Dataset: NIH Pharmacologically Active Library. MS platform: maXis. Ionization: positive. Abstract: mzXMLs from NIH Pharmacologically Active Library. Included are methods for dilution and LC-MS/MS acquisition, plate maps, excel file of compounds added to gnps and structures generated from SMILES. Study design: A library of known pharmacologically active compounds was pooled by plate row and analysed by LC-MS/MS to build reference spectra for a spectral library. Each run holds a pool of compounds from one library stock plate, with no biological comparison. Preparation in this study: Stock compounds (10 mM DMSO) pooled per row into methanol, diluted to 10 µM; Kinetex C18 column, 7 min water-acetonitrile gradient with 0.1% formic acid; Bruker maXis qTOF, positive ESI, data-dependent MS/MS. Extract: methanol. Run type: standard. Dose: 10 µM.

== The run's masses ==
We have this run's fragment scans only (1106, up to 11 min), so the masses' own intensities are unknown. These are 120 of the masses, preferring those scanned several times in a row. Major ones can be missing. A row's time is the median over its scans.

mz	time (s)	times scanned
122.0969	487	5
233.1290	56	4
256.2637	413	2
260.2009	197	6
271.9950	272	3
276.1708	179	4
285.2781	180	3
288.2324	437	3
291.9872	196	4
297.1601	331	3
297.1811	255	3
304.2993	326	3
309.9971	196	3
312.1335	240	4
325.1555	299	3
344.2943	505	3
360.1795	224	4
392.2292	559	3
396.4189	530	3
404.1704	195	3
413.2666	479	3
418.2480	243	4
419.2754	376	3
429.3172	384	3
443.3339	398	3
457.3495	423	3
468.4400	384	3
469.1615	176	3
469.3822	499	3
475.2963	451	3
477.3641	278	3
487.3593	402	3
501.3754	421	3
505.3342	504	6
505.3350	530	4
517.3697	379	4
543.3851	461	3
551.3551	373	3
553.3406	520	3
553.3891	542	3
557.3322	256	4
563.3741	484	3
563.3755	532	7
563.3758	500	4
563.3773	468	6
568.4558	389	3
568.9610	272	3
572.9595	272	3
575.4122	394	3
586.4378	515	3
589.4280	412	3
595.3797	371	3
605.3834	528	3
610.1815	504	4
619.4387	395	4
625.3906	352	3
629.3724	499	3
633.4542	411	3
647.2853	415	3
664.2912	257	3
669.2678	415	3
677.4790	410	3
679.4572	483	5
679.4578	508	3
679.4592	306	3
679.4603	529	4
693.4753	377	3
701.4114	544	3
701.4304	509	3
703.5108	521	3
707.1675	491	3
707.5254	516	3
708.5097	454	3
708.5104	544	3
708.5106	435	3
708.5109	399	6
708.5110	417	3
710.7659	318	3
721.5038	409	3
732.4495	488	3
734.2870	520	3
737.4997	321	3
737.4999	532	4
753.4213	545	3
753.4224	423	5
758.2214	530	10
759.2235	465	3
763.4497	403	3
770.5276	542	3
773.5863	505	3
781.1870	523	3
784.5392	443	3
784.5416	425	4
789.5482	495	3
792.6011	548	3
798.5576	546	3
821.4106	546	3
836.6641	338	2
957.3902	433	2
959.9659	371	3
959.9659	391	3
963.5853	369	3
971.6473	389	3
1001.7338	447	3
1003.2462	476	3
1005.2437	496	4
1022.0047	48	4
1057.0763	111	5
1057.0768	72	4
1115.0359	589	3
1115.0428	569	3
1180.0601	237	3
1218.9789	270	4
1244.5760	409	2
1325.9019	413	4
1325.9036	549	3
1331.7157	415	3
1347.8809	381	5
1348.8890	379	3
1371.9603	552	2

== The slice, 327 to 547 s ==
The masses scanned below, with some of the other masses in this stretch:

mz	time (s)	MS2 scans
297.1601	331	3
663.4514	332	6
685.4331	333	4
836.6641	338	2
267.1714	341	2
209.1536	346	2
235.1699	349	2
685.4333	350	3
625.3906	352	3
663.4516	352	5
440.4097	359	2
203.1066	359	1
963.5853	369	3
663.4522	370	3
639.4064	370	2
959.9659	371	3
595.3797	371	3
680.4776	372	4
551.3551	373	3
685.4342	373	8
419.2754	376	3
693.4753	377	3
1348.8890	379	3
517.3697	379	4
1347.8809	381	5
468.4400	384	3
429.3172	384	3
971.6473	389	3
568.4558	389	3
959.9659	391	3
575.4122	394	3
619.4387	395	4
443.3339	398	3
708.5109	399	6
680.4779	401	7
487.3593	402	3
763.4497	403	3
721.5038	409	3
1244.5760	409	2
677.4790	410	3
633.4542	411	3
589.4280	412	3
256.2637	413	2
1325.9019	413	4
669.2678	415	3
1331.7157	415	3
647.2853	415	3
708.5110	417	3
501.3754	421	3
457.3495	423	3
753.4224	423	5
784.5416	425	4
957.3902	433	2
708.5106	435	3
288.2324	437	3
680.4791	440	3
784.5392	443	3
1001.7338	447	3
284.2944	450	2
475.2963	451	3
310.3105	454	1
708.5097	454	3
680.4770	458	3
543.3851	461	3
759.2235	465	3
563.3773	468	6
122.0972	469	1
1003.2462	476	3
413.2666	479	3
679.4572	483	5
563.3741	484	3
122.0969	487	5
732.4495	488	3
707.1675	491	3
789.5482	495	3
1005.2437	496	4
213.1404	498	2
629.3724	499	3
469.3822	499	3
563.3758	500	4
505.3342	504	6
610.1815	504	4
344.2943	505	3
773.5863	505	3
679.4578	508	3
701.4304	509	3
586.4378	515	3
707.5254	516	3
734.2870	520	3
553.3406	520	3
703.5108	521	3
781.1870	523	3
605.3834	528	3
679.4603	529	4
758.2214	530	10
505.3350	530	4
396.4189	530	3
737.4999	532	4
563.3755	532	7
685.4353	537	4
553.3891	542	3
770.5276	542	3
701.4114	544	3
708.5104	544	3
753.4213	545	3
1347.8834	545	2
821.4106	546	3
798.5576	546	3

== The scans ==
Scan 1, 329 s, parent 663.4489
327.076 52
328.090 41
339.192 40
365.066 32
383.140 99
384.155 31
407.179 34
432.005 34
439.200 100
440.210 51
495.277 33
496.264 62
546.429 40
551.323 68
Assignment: Tentative composition C42H64O4P+. Much of the strong signal is not assigned to this ion.

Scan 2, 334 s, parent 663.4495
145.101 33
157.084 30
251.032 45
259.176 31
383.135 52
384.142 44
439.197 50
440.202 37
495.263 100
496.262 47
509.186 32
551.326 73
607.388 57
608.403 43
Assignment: Tentatively Tris(2,4-di-tert-butylphenyl)phosphate, CC(C)(C)c1ccc(OP(=O)(Oc2ccc(C(C)(C)C)cc2C(C)(C)C)Oc2ccc(C(C)(C)C)cc2C(C)(C)C)c(C(C)(C)C)c1 or a related isomer (C42H63O4P, [M+H]+).

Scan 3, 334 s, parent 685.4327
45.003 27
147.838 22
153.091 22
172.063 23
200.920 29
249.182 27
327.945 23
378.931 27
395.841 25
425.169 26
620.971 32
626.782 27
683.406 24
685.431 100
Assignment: The ion is C42H63NaO4P+. Another ion of the same compound would help confirm this. Much of the strong signal is not assigned to this ion.

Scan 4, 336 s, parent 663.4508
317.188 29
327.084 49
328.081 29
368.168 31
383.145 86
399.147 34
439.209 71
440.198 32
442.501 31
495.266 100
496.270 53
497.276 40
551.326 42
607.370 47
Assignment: Tentative composition C42H64O4P+. A better scan would help confirm this. Much of the strong signal is not assigned to this ion.

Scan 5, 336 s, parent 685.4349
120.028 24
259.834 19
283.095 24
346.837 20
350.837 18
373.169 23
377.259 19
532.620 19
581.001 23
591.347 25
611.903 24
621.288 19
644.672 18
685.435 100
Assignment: The ion is C42H63NaO4P+. Another ion of the same compound would help confirm this. Much of the strong signal is not assigned to this ion.

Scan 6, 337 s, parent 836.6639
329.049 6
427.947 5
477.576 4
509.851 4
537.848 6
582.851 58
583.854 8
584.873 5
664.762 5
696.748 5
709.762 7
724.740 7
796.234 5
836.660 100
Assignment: Tentative composition C49H90NO9+. A better scan would help confirm this.

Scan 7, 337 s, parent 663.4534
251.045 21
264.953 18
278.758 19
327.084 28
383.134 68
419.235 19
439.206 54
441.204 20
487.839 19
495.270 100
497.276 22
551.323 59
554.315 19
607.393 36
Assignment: The ion is C42H64O4P+. Much of the strong signal is not assigned to this ion.

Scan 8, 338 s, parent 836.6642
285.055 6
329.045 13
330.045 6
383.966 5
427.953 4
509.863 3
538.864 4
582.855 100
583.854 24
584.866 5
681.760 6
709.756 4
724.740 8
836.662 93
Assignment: Tentative composition C49H90NO9+. Much of the strong signal is not assigned to this ion.

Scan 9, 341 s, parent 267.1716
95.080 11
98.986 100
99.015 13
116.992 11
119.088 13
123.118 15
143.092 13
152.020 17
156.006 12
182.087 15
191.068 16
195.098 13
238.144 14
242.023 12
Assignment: The ion is C12H28O4P+. A better scan would help confirm this. Much of the strong signal is not assigned to this ion.

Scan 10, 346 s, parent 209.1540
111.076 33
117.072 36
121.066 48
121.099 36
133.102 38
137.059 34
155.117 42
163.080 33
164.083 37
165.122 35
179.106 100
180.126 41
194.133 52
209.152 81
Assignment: Tentative composition C13H21O2+. Much of the strong signal is not assigned to this ion.

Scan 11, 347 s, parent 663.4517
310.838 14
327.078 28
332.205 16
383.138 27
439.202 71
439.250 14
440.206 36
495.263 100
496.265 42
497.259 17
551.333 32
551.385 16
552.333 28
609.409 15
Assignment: The ion is C42H64O4P+. Confidence 0.97.
Peak formulas, by exact mass: 383.138: C22H24O4P+; 439.202: C26H32O4P+; 495.263: C30H40O4P+; 551.333: C34H48O4P+; 609.409: C38H58O4P+
Ranked candidates for C42H63O4P [M+H]+: Tris(2,4-di-tert-butylphenyl)phosphate, CC(C)(C)c1ccc(OP(=O)(Oc2ccc(C(C)(C)C)cc2C(C)(C)C)Oc2ccc(C(C)(C)C)cc2C(C)(C)C)c(C(C)(C)C)c1: 0.32; tris(2,5-ditert-butylphenyl) phosphate, CC(C)(C)c1ccc(C(C)(C)C)c(OP(=O)(Oc2cc(C(C)(C)C)ccc2C(C)(C)C)Oc2cc(C(C)(C)C)ccc2C(C)(C)C)c1: 0.05; tris(2,6-ditert-butylphenyl) phosphate, CC(C)(C)c1cccc(C(C)(C)C)c1OP(=O)(Oc1c(C(C)(C)C)cccc1C(C)(C)C)Oc1c(C(C)(C)C)cccc1C(C)(C)C: 0.05; CC(C)(C)c1cc(OP(=O)(Oc2ccc(C(C)(C)C)cc2C(C)(C)C)Oc2ccc(C(C)(C)C)cc2C(C)(C)C)cc(C(C)(C)C)c1: 0.03; something else: 0.55

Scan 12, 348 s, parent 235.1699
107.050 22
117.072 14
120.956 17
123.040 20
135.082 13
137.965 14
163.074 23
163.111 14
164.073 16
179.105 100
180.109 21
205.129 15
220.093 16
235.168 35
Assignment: Tentative composition C15H23O2+.

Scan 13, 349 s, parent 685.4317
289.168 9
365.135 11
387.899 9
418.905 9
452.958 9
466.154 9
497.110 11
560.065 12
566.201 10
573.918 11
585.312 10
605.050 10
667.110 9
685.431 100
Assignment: Tentative composition C42H63NaO4P+. Another ion of the same compound would help confirm this.

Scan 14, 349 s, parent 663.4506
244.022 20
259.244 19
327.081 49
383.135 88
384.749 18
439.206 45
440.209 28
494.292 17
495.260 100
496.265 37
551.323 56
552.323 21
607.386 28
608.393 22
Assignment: The ion is C42H64O4P+. Confidence 0.90.
Peak formulas, by exact mass: 259.244: C19H31+; 383.135: C22H24O4P+; 439.206: C26H32O4P+; 495.260: C30H40O4P+; 551.323: C34H48O4P+; 607.386: C38H56O4P+
Ranked candidates for C42H63O4P [M+H]+: Tris(2,4-di-tert-butylphenyl)phosphate, CC(C)(C)c1ccc(OP(=O)(Oc2ccc(C(C)(C)C)cc2C(C)(C)C)Oc2ccc(C(C)(C)C)cc2C(C)(C)C)c(C(C)(C)C)c1: 0.22; tris(2,5-ditert-butylphenyl) phosphate, CC(C)(C)c1ccc(C(C)(C)C)c(OP(=O)(Oc2cc(C(C)(C)C)ccc2C(C)(C)C)Oc2cc(C(C)(C)C)ccc2C(C)(C)C)c1: 0.03; something else: 0.75

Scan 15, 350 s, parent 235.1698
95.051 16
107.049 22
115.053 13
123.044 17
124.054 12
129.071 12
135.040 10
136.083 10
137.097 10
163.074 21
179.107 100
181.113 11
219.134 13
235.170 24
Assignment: The ion is C15H23O2+. Confidence 0.96.
Peak formulas, by exact mass: 107.049: C7H7O+; 115.053: C9H7+; 123.044: C7H7O2+; 129.071: C10H9+; 137.097: C9H13O+; 163.074: C10H11O2+; 179.107: C11H15O2+; 235.170: precursor

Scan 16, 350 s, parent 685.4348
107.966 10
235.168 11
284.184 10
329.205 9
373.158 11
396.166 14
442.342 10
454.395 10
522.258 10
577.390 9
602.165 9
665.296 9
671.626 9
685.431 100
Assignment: Tentative composition C42H63NaO4P+. Another ion of the same compound would help confirm this.

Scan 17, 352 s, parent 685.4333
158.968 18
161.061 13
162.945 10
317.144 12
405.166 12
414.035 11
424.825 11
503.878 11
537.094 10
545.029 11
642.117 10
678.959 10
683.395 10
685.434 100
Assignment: Tentative composition C42H63NaO4P+. Another ion of the same compound would help confirm this.

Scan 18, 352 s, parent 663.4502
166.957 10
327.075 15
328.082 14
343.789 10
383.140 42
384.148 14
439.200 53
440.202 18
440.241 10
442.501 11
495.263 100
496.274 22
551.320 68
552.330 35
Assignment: Tentative composition C42H64O4P+. Confidence 0.87.
Peak formulas, by exact mass: 327.075: C18H16O4P+; 383.140: C22H24O4P+; 439.200: C26H32O4P+; 495.263: C30H40O4P+
Ranked candidates for C42H63O4P [M+H]+: Tris(2,4-di-tert-butylphenyl)phosphate, CC(C)(C)c1ccc(OP(=O)(Oc2ccc(C(C)(C)C)cc2C(C)(C)C)Oc2ccc(C(C)(C)C)cc2C(C)(C)C)c(C(C)(C)C)c1: 0.19; something else: 0.81

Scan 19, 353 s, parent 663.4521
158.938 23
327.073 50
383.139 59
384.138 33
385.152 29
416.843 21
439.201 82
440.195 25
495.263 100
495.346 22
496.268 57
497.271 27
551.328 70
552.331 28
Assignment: The ion is C42H64O4P+.

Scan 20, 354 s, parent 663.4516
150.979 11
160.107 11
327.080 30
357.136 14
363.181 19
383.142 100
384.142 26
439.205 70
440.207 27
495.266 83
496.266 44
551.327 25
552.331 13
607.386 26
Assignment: The ion is C42H64O4P+. Confidence 0.96.
Peak formulas, by exact mass: 383.142: C22H24O4P+; 439.205: C26H32O4P+; 495.266: C30H40O4P+; 551.327: C34H48O4P+; 607.386: C38H56O4P+
Ranked candidates for C42H63O4P [M+H]+: Tris(2,4-di-tert-butylphenyl)phosphate, CC(C)(C)c1ccc(OP(=O)(Oc2ccc(C(C)(C)C)cc2C(C)(C)C)Oc2ccc(C(C)(C)C)cc2C(C)(C)C)c(C(C)(C)C)c1: 0.22; tris(2,6-ditert-butylphenyl) phosphate, CC(C)(C)c1cccc(C(C)(C)C)c1OP(=O)(Oc1c(C(C)(C)C)cccc1C(C)(C)C)Oc1c(C(C)(C)C)cccc1C(C)(C)C: 0.05; something else: 0.73

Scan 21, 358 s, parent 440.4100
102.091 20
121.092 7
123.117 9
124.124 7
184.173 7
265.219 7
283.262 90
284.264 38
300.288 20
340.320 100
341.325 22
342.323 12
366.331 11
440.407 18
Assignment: C27H54NO3+; most likely C27H53NO3 as [M+H]+. No structure assigned. Confidence 0.92. Likely class: Fatty Acyls.
Peak formulas, by exact mass: 102.091: C5H12NO+; 123.117: C9H15+; 283.262: C18H35O2+; 300.288: C18H38NO2+; 340.320: C21H42NO2+; 366.331: C23H44NO2+; 440.407: precursor
Ranked candidates for C27H53NO3 [M+H]+: CCCCCCCCCCCCCCCC(=O)OCCN1C(C)(C)CC(O)CC1(C)C (in silico): 0.21; something else: 0.79

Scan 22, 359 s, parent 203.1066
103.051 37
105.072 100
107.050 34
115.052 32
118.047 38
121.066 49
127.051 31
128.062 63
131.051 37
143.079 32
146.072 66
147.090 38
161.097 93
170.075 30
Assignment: Tentative composition C13H15O2+. Much of the strong signal is not assigned to this ion.

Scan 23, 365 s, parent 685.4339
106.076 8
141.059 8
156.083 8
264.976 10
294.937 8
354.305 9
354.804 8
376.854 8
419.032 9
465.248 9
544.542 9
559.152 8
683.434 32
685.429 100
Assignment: Tentative composition C42H63NaO4P+. Another ion of the same compound would help confirm this.

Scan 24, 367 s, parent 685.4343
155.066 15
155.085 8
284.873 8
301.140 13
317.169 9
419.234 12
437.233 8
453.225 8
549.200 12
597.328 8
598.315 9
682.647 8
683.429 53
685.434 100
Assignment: The ion is C42H63NaO4P+. Another ion of the same compound would help confirm this.

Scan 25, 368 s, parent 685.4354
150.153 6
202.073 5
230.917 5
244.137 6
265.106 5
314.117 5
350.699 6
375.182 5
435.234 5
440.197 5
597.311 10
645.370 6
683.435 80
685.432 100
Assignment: The ion is C42H63NaO4P+. Another ion of the same compound would help confirm this.

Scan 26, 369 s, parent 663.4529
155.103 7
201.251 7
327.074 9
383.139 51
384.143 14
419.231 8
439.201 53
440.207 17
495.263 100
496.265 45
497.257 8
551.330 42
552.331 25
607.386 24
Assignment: [M+H]+ of C42H63O4P, probably Tris(2,4-di-tert-butylphenyl)phosphate, CC(C)(C)c1ccc(OP(=O)(Oc2ccc(C(C)(C)C)cc2C(C)(C)C)Oc2ccc(C(C)(C)C)cc2C(C)(C)C)c(C(C)(C)C)c1. Confidence 0.79.
Peak formulas, by exact mass: 327.074: C18H16O4P+; 383.139: C22H24O4P+; 419.231: C24H36O4P+; 439.201: C26H32O4P+; 495.263: C30H40O4P+; 551.330: C34H48O4P+; 607.386: C38H56O4P+
Ranked candidates for C42H63O4P [M+H]+: Tris(2,4-di-tert-butylphenyl)phosphate, CC(C)(C)c1ccc(OP(=O)(Oc2ccc(C(C)(C)C)cc2C(C)(C)C)Oc2ccc(C(C)(C)C)cc2C(C)(C)C)c(C(C)(C)C)c1: 0.79; something else: 0.21

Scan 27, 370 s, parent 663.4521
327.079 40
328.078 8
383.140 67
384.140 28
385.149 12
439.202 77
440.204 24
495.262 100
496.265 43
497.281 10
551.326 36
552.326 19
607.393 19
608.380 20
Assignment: [M+H]+ of C42H63O4P, probably Tris(2,4-di-tert-butylphenyl)phosphate, CC(C)(C)c1ccc(OP(=O)(Oc2ccc(C(C)(C)C)cc2C(C)(C)C)Oc2ccc(C(C)(C)C)cc2C(C)(C)C)c(C(C)(C)C)c1. Confidence 0.77. Likely class: Organic phosphoric acids and derivatives.
Peak formulas, by exact mass: 383.140: C22H24O4P+; 439.202: C26H32O4P+; 495.262: C30H40O4P+; 497.281: C30H42O4P+; 551.326: C34H48O4P+; 607.393: C38H56O4P+
Ranked candidates for C42H63O4P [M+H]+: Tris(2,4-di-tert-butylphenyl)phosphate, CC(C)(C)c1ccc(OP(=O)(Oc2ccc(C(C)(C)C)cc2C(C)(C)C)Oc2ccc(C(C)(C)C)cc2C(C)(C)C)c(C(C)(C)C)c1: 0.77; something else: 0.23

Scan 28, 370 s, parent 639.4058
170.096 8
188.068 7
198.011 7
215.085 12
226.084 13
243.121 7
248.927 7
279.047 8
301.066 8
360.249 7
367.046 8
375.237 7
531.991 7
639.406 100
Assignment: [M+Na]+ of C33H60O10; best candidate, uncertain: Nonoxynol-9, CCCCCCCCCc1ccc(OCCOCCOCCOCCOCCOCCOCCOCCOCCO)cc1.

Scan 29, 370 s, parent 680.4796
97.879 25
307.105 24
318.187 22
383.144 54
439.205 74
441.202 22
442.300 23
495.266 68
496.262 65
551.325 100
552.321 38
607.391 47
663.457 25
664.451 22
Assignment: Tentative composition C42H67NO4P+. Confidence 0.58.
Peak formulas, by exact mass: 307.105: C16H20O4P+; 318.187: C22H24NO+; 383.144: C22H24O4P+; 439.205: C26H32O4P+; 495.266: C30H40O4P+; 496.262: C29H39NO4P+; 551.325: C34H48O4P+; 552.321: C33H47NO4P+; 607.391: C38H56O4P+; 663.457: C42H64O4P+; 664.451: C41H63NO4P+

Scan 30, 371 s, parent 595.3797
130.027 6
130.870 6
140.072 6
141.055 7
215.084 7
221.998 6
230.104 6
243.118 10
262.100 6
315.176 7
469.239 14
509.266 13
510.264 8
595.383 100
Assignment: Tentative composition C33H55O9+. A better scan would help confirm this.

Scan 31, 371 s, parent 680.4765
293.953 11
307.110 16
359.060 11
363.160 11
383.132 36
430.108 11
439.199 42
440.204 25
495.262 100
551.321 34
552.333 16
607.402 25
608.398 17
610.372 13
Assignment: Tentative composition C42H67NO4P+. Another ion of the same compound would help confirm this. Confidence 0.68.
Peak formulas, by exact mass: 439.199: C26H32O4P+; 495.262: C30H40O4P+; 551.321: C34H48O4P+

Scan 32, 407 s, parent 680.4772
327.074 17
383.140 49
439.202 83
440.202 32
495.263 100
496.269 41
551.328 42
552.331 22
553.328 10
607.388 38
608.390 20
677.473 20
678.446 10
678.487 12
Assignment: The ion is C42H67NO4P+. Confidence 0.94. Likely class: Organic phosphoric acids and derivatives.
Peak formulas, by exact mass: 327.074: C18H16O4P+; 383.140: C22H24O4P+; 439.202: C26H32O4P+; 440.202: C25H31NO4P+; 495.263: C30H40O4P+; 551.328: C34H48O4P+; 607.388: C38H56O4P+; 608.390: C37H55NO4P+

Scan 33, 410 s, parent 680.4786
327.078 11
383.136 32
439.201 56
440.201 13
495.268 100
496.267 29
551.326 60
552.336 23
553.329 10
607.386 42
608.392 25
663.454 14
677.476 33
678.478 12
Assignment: The ion is C42H67NO4P+. Confidence 0.94.
Peak formulas, by exact mass: 383.136: C22H24O4P+; 439.201: C26H32O4P+; 440.201: C25H31NO4P+; 495.268: C30H40O4P+; 551.326: C34H48O4P+; 607.386: C38H56O4P+; 608.392: C37H55NO4P+; 663.454: C42H64O4P+

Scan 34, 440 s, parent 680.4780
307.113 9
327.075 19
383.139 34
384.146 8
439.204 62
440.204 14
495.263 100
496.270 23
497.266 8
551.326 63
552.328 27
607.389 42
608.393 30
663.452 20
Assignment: The ion is C42H67NO4P+. Confidence 0.94. Likely class: Organic phosphoric acids and derivatives.
Peak formulas, by exact mass: 307.113: C23H15O+; 327.075: C18H16O4P+; 383.139: C22H24O4P+; 439.204: C26H32O4P+; 495.263: C30H40O4P+; 551.326: C34H48O4P+; 607.389: C38H56O4P+; 663.452: C42H64O4P+

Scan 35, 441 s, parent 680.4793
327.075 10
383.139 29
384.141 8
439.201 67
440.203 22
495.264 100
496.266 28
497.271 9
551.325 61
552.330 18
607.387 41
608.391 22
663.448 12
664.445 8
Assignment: The ion is C42H67NO4P+. Confidence 0.94. Likely class: Organic phosphoric acids and derivatives.
Peak formulas, by exact mass: 327.075: C18H16O4P+; 383.139: C22H24O4P+; 439.201: C26H32O4P+; 495.264: C30H40O4P+; 551.325: C34H48O4P+; 607.387: C38H56O4P+; 608.391: C37H55NO4P+; 663.448: C42H64O4P+; 664.445: C41H63NO4P+

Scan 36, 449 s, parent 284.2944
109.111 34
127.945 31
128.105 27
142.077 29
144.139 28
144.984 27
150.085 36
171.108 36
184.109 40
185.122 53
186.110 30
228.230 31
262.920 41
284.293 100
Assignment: Tentative composition C18H38NO+. A better scan would help confirm this. Much of the strong signal is not assigned to this ion.

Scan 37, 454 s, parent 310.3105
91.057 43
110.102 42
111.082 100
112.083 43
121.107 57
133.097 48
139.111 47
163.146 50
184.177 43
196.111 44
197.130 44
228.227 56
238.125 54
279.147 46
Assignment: Tentative composition C20H40NO+. Much of the strong signal is not assigned to this ion.

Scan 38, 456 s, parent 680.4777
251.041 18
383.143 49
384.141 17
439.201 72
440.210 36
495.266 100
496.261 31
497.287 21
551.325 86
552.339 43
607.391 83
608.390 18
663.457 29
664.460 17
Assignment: The ion is C42H67NO4P+. Confidence 0.94. Likely class: Organic phosphoric acids and derivatives.
Peak formulas, by exact mass: 383.143: C22H24O4P+; 439.201: C26H32O4P+; 495.266: C30H40O4P+; 496.261: C29H39NO4P+; 551.325: C34H48O4P+; 607.391: C38H56O4P+; 608.390: C37H55NO4P+; 663.457: C42H64O4P+

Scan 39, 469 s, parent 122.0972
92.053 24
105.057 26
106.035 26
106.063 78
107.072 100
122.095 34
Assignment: C8H12N+; most likely C8H11N as [M+H]+. No structure assigned. Confidence 0.96.
Peak formulas, by exact mass: 106.063: C7H8N+; 122.095: precursor
Ranked candidates for C8H11N [M+H]+: N,N-Dimethylaniline, CN(C)c1ccccc1: 0.48; 2,4,6-Trimethylpyridine, Cc1cc(C)nc(C)c1: 0.04; something else: 0.48

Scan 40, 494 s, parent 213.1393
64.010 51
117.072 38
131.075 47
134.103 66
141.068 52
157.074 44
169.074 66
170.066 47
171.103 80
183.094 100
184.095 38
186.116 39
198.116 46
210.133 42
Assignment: Tentative composition C14H17N2+. Much of the strong signal is not assigned to this ion.

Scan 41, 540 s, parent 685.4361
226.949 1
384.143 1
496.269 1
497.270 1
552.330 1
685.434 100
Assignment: The ion is C42H63NaO4P+. Another ion of the same compound would help confirm this. Confidence 0.95.

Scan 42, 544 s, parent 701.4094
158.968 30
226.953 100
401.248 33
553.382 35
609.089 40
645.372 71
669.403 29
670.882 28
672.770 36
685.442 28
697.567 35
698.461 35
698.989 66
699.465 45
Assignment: The ion is C42H63KO4P+. Another ion of the same compound would help confirm this. Much of the strong signal is not assigned to this ion.

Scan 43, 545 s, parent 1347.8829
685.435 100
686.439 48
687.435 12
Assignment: The ion is C84H126NaO8P2+. Another ion of the same compound would help confirm this. Much of the strong signal is not assigned to this ion.

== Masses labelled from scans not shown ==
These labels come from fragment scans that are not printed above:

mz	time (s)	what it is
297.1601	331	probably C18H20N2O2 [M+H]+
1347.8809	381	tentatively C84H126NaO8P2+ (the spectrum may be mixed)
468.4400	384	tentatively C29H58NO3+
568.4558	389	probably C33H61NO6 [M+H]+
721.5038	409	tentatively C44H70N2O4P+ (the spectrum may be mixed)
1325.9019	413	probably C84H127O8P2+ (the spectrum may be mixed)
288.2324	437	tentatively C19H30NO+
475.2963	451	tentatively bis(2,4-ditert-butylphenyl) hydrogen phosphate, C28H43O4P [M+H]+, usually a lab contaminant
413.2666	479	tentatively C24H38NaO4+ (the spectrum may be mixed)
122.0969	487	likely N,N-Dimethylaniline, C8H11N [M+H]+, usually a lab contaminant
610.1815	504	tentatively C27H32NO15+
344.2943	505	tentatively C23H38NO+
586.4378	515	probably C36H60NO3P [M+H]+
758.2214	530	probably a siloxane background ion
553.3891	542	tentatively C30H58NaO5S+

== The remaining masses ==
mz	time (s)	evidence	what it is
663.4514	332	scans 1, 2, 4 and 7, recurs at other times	tentatively Tris(2,4-di-tert-butylphenyl)phosphate or an isomer, C42H63O4P [M+H]+, usually a lab contaminant (perhaps background, or a peak's tail)
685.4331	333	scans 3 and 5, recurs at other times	probably C42H63NaO4P+ (the spectrum may be mixed) (perhaps background, or a peak's tail)
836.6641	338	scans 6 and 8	tentatively C49H90NO9+
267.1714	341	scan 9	probably C12H28O4P+ (the spectrum may be mixed)
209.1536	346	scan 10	tentatively C13H21O2+ (the spectrum may be mixed)
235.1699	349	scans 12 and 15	tentatively C15H23O2+
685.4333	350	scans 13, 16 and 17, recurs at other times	tentatively C42H63NaO4P+ (perhaps background, or a peak's tail)
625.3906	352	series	likely a PEG-type polymer or detergent, in a series 44.026 Da apart in neutral mass
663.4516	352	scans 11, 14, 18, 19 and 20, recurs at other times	C42H64O4P+ (perhaps background, or a peak's tail)
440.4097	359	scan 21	probably C27H53NO3 [M+H]+
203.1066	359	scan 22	tentatively C13H15O2+ (the spectrum may be mixed)
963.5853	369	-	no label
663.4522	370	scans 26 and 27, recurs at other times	likely Tris(2,4-di-tert-butylphenyl)phosphate, C42H63O4P [M+H]+, usually a lab contaminant (perhaps background, or a peak's tail)
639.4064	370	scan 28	tentatively Nonoxynol-9, C33H60O10 [M+Na]+, usually a lab contaminant
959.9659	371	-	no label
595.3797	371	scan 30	tentatively C33H55O9+, in a PEG-type series, so probably a contaminant
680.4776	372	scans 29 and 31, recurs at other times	tentatively C42H67NO4P+ (perhaps background, or a peak's tail)
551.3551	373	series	likely a PEG-type polymer or detergent, in a series 44.026 Da apart in neutral mass
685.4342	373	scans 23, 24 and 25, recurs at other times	tentatively C42H63NaO4P+ (perhaps background, or a peak's tail)
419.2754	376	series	likely a PEG-type polymer or detergent, in a series 44.026 Da apart in neutral mass
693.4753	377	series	likely a PEG-type polymer or detergent, in a series 44.026 Da apart in neutral mass
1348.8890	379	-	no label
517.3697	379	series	likely a PEG-type polymer or detergent, in a series 44.026 Da apart in neutral mass
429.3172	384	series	likely a PEG-type polymer or detergent, in a series 44.026 Da apart in neutral mass
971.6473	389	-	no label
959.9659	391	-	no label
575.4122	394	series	likely a PEG-type polymer or detergent, in a series 44.026 Da apart in neutral mass
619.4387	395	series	likely a PEG-type polymer or detergent, in a series 44.026 Da apart in neutral mass
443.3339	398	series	likely a PEG-type polymer or detergent, in a series 44.026 Da apart in neutral mass
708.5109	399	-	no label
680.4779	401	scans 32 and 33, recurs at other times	C42H67NO4P+ (perhaps background, or a peak's tail)
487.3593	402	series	likely a PEG-type polymer or detergent, in a series 44.026 Da apart in neutral mass
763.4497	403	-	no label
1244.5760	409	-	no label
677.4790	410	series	likely a PEG-type polymer or detergent, in a series 44.026 Da apart in neutral mass
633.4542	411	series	likely a PEG-type polymer or detergent, in a series 44.026 Da apart in neutral mass
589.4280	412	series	likely a PEG-type polymer or detergent, in a series 44.026 Da apart in neutral mass
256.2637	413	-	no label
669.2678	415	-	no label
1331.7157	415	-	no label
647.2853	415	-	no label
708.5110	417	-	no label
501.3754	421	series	likely a PEG-type polymer or detergent, in a series 44.026 Da apart in neutral mass
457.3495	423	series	likely a PEG-type polymer or detergent, in a series 44.026 Da apart in neutral mass
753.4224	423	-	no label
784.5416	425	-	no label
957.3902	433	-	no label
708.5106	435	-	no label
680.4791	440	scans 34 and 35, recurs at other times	C42H67NO4P+ (perhaps background, or a peak's tail)
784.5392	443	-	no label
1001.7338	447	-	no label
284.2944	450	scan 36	tentatively C18H38NO+ (the spectrum may be mixed)
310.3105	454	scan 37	tentatively C20H40NO+ (the spectrum may be mixed)
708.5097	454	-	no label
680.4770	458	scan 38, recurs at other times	C42H67NO4P+ (perhaps background, or a peak's tail)
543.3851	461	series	likely a PEG-type polymer or detergent, in a series 44.026 Da apart in neutral mass
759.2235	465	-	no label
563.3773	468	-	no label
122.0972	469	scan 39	probably C8H11N [M+H]+
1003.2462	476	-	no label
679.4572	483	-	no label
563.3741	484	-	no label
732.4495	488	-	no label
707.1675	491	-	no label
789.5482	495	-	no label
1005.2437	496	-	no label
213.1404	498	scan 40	tentatively C14H17N2+ (the spectrum may be mixed)
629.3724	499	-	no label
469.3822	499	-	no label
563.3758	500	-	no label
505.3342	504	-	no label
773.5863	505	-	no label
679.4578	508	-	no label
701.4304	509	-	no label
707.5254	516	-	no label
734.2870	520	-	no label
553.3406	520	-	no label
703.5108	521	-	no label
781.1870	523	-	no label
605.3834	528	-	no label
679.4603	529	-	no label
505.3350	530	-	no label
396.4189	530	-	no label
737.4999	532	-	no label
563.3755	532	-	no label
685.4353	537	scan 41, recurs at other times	probably C42H63NaO4P+ (perhaps background, or a peak's tail)
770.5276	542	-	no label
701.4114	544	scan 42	probably C42H63KO4P+ (the spectrum may be mixed)
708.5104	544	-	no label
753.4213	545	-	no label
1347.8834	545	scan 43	probably C84H126NaO8P2+ (the spectrum may be mixed)
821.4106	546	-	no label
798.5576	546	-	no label